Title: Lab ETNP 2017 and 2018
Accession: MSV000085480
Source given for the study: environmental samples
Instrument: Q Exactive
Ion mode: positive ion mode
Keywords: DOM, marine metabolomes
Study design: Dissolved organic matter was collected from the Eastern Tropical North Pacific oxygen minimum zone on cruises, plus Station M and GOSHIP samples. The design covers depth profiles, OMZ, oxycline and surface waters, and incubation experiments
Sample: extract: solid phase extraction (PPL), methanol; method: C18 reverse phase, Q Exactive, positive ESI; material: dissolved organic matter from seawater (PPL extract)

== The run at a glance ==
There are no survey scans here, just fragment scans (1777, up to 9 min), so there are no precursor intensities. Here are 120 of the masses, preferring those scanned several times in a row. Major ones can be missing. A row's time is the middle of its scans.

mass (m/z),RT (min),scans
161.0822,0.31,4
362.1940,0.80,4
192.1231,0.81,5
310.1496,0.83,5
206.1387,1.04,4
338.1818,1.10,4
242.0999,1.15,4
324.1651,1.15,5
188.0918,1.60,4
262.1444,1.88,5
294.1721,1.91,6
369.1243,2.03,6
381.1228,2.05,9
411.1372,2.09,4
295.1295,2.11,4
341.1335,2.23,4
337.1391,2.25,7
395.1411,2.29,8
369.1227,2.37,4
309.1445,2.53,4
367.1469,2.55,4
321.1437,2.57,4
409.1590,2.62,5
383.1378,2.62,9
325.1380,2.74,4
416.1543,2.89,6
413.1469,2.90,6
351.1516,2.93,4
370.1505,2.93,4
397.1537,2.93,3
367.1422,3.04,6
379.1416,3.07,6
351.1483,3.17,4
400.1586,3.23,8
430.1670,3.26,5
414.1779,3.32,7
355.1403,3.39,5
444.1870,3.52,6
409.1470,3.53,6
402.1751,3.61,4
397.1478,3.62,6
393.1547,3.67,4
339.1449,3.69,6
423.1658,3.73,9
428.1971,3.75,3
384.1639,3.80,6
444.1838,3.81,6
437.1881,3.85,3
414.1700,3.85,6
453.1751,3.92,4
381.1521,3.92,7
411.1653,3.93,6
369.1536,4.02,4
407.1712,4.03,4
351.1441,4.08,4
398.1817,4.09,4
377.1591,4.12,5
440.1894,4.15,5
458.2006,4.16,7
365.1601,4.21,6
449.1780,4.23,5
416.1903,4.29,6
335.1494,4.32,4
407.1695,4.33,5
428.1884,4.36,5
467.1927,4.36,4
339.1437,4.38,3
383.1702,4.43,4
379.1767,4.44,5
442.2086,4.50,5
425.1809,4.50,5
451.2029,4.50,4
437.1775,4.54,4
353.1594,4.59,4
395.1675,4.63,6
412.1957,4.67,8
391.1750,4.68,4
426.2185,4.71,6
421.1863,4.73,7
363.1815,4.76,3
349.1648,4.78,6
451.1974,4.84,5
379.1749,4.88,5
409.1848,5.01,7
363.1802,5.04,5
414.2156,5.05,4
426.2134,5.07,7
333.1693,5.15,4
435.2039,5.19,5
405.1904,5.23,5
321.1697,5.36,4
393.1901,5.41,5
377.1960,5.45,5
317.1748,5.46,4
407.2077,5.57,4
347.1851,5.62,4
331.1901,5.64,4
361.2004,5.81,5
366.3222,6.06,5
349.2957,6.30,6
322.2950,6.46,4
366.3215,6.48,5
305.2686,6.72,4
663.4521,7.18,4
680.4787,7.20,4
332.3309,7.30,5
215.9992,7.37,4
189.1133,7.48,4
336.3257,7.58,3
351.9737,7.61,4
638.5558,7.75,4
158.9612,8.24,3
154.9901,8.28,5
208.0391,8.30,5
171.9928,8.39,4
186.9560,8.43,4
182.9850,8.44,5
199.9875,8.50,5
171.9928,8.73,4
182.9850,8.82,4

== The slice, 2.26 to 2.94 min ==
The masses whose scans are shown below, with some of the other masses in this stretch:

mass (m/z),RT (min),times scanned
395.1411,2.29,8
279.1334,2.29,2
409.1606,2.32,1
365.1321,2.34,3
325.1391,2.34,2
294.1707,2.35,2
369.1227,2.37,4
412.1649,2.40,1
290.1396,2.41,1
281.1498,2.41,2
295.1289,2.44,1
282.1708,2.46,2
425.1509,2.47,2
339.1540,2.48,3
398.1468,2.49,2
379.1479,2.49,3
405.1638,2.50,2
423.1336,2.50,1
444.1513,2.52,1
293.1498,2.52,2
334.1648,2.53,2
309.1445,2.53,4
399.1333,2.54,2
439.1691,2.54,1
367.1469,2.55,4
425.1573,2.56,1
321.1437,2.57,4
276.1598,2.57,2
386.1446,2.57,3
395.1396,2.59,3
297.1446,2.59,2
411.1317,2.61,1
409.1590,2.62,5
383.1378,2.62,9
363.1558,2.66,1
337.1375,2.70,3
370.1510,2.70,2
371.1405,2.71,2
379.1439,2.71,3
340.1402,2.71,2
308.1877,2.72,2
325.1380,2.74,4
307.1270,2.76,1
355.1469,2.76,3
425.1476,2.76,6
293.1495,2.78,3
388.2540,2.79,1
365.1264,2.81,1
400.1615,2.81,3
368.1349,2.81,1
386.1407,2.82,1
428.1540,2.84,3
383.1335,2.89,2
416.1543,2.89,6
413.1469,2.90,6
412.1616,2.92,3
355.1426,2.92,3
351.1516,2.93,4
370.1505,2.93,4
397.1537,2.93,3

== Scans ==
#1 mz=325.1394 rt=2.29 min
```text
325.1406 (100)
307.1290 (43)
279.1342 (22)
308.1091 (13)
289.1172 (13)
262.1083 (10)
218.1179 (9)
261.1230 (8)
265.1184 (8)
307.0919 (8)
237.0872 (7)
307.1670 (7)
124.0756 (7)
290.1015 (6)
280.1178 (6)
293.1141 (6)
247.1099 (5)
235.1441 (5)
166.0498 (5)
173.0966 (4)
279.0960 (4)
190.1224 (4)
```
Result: The ion is C15H21N2O6+. Confidence 0.99.

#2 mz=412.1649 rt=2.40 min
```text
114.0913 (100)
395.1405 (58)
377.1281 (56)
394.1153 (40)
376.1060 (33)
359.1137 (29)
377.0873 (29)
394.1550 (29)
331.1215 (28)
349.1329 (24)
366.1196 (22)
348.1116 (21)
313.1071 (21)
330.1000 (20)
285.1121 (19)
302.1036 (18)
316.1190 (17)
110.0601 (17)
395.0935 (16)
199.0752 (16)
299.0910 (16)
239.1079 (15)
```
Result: Losses from the precursor: H2O to 394.1550, H2O + NH3 to 377.1281. Best ion formula, uncertain: C25H22N3O3+.

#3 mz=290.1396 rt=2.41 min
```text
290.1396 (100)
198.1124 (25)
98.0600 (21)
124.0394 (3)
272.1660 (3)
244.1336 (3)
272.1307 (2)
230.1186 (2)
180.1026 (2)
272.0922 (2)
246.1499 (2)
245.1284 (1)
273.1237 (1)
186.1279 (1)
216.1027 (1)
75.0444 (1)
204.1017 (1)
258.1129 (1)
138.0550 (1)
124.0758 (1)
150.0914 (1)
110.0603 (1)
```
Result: Losses from the precursor: CH2O2 to 244.1336. By mass alone: 124.0394 C6H6NO2+, 98.0600 C5H8NO+.

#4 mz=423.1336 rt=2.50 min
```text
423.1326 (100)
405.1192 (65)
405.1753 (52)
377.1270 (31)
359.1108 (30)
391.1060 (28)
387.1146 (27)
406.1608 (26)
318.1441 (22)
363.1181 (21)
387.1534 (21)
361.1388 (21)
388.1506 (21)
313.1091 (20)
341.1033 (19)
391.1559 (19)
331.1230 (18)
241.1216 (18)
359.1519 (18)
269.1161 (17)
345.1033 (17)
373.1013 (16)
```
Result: Best ion formula, uncertain: C26H19N2O4+.

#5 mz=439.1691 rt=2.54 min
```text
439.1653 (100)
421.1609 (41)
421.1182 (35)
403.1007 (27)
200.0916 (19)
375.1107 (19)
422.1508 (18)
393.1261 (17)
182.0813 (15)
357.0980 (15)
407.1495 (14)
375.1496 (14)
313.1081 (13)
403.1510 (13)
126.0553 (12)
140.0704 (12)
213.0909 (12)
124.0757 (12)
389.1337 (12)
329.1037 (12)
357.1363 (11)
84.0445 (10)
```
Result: By mass alone: 140.0704 C7H10NO2+, 126.0553 C6H8NO2+, 124.0757 C7H10NO+, 84.0445 C4H6NO+. Commonly read as 84.0445 (glutamate or glutamine fragment), though other structures fit.

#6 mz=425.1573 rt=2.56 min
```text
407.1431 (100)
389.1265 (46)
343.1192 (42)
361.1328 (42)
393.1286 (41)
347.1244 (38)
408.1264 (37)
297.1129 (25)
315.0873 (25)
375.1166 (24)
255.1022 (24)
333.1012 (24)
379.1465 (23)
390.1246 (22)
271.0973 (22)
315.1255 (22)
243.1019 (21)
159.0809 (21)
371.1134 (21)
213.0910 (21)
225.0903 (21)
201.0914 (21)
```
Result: Best ion formula, uncertain: C22H26NaO7+.

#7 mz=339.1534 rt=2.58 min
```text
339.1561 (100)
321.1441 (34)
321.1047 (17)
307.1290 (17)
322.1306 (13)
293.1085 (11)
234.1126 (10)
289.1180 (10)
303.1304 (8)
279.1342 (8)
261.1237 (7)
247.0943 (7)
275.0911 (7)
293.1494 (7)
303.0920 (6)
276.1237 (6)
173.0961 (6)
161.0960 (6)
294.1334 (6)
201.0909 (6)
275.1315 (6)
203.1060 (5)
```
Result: The ion is C16H23N2O6+. Confidence 0.94.
Structure candidates for C16H22N2O6 [M+H]+, most likely first:
  Pyriferine b, C=C1CCC(OC)C(=O)C1=C(O)C1(C)NC(=O)CCC(N)C(=O)O1, p=0.13
  something else, p=0.87

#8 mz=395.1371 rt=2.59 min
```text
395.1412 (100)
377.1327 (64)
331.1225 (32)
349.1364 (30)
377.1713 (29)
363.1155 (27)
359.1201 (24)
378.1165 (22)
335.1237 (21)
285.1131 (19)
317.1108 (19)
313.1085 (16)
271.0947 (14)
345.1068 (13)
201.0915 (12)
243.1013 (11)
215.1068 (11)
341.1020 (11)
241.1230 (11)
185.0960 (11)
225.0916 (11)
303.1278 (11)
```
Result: Likely calcium adduct ion: CaC13H29N3O6S+. Confidence 0.57.

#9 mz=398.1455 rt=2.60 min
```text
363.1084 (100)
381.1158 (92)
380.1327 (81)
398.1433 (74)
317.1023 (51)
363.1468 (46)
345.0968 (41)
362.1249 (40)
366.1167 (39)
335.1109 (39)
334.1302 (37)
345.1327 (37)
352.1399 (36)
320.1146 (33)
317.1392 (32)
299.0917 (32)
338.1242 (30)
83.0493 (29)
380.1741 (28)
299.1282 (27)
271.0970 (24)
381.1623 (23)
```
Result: The ion is C18H24NO9+. Confidence 1.00.

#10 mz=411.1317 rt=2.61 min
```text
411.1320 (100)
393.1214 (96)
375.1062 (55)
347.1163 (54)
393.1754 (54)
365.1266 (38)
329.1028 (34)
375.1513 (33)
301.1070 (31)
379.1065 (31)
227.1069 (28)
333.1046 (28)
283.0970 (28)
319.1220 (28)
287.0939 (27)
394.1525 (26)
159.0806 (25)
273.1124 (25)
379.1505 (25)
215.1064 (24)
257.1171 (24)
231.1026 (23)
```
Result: Losses from the precursor: H2O to 393.1214, CH4O to 379.1065, CH2O2 to 365.1266, CH2O2 + H2O to 347.1163.

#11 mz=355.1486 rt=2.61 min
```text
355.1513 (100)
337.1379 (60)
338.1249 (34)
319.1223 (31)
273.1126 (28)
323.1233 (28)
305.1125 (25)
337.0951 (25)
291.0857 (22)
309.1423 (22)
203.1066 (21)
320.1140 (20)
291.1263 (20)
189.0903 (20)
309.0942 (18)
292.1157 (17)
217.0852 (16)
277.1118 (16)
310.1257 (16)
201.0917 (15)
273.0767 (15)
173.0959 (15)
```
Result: Losses from the precursor: H2O to 337.1379, CH4O to 323.1233, CH2O2 to 309.1423. Best ion formula, uncertain: C16H23N2O7+. This ion alone may not settle the call.

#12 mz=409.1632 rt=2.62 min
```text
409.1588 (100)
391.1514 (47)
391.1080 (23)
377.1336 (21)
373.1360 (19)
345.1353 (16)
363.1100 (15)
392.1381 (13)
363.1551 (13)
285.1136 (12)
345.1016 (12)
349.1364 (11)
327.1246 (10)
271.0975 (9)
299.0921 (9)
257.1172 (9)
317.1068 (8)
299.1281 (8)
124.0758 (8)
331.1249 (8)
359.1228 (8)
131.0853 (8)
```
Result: By mass alone: 131.0853 C10H11+, 124.0758 C7H10NO+.

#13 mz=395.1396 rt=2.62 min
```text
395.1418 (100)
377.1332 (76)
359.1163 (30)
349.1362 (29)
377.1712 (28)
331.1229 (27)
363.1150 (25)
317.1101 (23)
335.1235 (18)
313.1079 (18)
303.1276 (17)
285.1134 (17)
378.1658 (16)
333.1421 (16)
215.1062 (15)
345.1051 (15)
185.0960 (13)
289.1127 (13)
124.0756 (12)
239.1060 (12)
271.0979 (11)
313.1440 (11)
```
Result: Likely calcium adduct ion: CaC13H29N3O6S+. Confidence 0.57.

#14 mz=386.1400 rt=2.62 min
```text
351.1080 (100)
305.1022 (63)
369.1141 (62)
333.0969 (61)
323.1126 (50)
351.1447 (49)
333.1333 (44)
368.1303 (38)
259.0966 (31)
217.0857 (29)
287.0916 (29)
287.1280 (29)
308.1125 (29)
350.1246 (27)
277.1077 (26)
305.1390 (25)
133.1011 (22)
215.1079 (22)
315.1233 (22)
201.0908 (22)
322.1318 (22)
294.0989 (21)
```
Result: Losses from the precursor: NH3 to 369.1141, H2O to 368.1303. By mass alone: 133.1011 C10H13+.

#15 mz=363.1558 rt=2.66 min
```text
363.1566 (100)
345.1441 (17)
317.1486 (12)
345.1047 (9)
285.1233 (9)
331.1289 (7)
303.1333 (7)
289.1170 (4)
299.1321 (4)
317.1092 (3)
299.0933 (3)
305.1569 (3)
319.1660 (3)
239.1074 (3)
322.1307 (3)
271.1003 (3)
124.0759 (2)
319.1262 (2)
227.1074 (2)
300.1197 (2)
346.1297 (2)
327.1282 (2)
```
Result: Losses from the precursor: NH3 to 346.1297, CH4O to 331.1289, CO2 to 319.1660. Best ion formula, uncertain: C18H23N2O6+. Confidence 0.67.

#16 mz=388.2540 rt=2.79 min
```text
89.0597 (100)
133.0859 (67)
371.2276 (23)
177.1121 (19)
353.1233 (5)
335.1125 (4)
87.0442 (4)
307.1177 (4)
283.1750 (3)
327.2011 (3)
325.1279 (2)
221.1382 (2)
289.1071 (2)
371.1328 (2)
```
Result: Losses from the precursor: NH3 to 371.2276. [M+NH4]+ of C16H34O9, probably Octaethylene glycol, OCCOCCOCCOCCOCCOCCOCCOCCO. Confidence 0.89.
Structure candidates for C16H34O9 [M+NH4]+, most likely first:
  Octaethylene glycol, OCCOCCOCCOCCOCCOCCOCCOCCO, p=0.89
  something else, p=0.11

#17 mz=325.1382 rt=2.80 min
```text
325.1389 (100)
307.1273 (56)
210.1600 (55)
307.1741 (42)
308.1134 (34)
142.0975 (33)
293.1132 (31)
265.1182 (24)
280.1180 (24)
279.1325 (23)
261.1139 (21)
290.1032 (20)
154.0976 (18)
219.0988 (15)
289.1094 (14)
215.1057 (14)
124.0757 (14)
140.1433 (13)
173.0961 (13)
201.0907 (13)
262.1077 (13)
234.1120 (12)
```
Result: Losses from the precursor: H2O to 307.1273, CH4O to 293.1132, CH3NO to 280.1180, C2H4O2 to 265.1182. Best ion formula, uncertain: C15H21N2O6+. This scan alone may not settle the call. Confidence 0.87.

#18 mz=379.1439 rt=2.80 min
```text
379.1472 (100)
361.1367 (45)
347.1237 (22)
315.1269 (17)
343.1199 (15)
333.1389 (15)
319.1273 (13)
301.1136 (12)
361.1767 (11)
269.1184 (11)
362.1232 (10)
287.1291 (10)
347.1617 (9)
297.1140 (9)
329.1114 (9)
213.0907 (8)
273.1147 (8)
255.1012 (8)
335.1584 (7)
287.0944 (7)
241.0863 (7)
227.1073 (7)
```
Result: Losses from the precursor: CH2O2 to 333.1389, CH2O2 + H2O to 315.1269.

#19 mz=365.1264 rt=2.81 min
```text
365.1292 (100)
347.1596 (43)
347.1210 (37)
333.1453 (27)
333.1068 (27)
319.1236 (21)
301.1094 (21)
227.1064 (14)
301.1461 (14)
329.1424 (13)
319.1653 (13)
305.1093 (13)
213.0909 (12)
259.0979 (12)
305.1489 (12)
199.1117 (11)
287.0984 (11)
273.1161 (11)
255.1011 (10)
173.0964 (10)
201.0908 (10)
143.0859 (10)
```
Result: Losses from the precursor: CH2O2 + H2O to 301.1094. By mass alone: 143.0859 C11H11+.

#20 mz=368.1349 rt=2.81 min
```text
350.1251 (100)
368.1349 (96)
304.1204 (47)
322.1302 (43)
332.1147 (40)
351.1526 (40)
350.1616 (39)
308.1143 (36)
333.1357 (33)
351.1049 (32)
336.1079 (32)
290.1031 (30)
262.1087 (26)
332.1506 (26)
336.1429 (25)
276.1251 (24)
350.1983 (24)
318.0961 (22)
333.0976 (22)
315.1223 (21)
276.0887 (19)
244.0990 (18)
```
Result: Losses from the precursor: H2O to 350.1251, 2 H2O to 332.1147, CH2O2 to 322.1302, C2H4O2 to 308.1143.

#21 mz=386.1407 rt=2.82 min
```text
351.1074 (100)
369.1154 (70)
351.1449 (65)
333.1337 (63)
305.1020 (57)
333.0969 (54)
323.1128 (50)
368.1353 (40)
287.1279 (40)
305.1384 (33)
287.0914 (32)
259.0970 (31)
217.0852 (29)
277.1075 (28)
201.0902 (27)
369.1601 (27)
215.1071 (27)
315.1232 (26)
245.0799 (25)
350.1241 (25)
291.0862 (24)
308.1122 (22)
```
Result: Likely metal adduct ion. This scan alone may not settle the call. Confidence 0.61.

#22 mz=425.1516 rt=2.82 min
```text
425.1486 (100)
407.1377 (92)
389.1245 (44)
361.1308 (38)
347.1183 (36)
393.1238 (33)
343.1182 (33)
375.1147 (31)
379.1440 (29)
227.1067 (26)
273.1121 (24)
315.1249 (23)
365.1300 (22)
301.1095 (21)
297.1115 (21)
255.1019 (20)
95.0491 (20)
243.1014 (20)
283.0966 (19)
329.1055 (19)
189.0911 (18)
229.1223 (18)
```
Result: Losses from the precursor: C2H4O2 to 365.1300. By mass alone: 95.0491 C6H7O+.

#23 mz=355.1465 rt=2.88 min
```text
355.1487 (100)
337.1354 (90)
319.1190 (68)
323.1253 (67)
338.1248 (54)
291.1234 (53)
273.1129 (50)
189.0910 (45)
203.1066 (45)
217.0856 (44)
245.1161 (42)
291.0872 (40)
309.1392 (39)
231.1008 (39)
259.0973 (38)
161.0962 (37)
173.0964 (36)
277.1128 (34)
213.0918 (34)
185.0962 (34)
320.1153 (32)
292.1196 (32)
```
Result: Likely calcium adduct ion: CaC13H31O6S+. Confidence 0.70.

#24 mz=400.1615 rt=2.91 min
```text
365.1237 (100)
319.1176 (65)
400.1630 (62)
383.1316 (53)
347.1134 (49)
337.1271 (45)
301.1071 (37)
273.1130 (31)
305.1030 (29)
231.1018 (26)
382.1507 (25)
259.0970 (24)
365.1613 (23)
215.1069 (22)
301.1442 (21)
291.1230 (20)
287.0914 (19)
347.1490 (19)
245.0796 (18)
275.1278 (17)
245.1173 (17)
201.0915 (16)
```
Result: Losses from the precursor: H2O to 382.1507, H2O + NH3 to 365.1237.

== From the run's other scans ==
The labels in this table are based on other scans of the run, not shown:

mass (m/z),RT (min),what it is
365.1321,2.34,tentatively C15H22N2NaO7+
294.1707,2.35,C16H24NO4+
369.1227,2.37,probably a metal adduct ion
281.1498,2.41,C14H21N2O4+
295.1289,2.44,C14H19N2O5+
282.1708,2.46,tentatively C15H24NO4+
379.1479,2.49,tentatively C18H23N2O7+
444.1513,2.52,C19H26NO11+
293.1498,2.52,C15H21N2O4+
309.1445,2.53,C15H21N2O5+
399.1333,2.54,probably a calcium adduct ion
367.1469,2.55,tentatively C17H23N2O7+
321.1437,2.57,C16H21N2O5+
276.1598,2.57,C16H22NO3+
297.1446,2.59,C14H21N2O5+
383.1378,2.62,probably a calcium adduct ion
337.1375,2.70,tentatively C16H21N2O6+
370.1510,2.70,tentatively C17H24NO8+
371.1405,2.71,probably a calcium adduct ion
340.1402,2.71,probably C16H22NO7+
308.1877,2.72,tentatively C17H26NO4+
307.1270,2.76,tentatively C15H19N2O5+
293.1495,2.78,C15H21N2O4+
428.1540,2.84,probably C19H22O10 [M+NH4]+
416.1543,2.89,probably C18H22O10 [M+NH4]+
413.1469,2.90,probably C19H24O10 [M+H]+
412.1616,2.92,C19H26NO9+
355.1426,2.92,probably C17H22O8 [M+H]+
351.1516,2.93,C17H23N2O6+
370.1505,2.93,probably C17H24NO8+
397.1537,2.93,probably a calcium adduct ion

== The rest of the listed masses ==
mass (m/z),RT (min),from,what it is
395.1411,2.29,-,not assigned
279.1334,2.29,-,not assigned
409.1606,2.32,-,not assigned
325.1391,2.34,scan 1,C15H21N2O6+
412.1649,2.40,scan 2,tentatively C25H22N3O3+
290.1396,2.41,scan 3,not assigned
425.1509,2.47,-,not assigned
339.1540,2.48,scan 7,C16H23N2O6+
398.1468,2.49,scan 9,C18H24NO9+
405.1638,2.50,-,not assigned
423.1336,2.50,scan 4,tentatively C26H19N2O4+
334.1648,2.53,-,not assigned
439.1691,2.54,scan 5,not assigned
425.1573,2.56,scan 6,tentatively C22H26NaO7+
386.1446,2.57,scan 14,not assigned
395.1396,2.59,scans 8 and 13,probably a calcium adduct ion
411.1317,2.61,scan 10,not assigned
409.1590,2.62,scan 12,not assigned
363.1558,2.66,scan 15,tentatively C18H23N2O6+
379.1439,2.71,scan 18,not assigned
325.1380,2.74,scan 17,tentatively C15H21N2O6+
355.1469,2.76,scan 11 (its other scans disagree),tentatively C16H23N2O7+
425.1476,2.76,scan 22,not assigned
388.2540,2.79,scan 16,"likely Octaethylene glycol, C16H34O9 [M+NH4]+, usually a lab contaminant"
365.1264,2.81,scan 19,not assigned
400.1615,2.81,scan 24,not assigned
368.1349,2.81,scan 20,not assigned
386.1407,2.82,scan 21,probably a metal adduct ion
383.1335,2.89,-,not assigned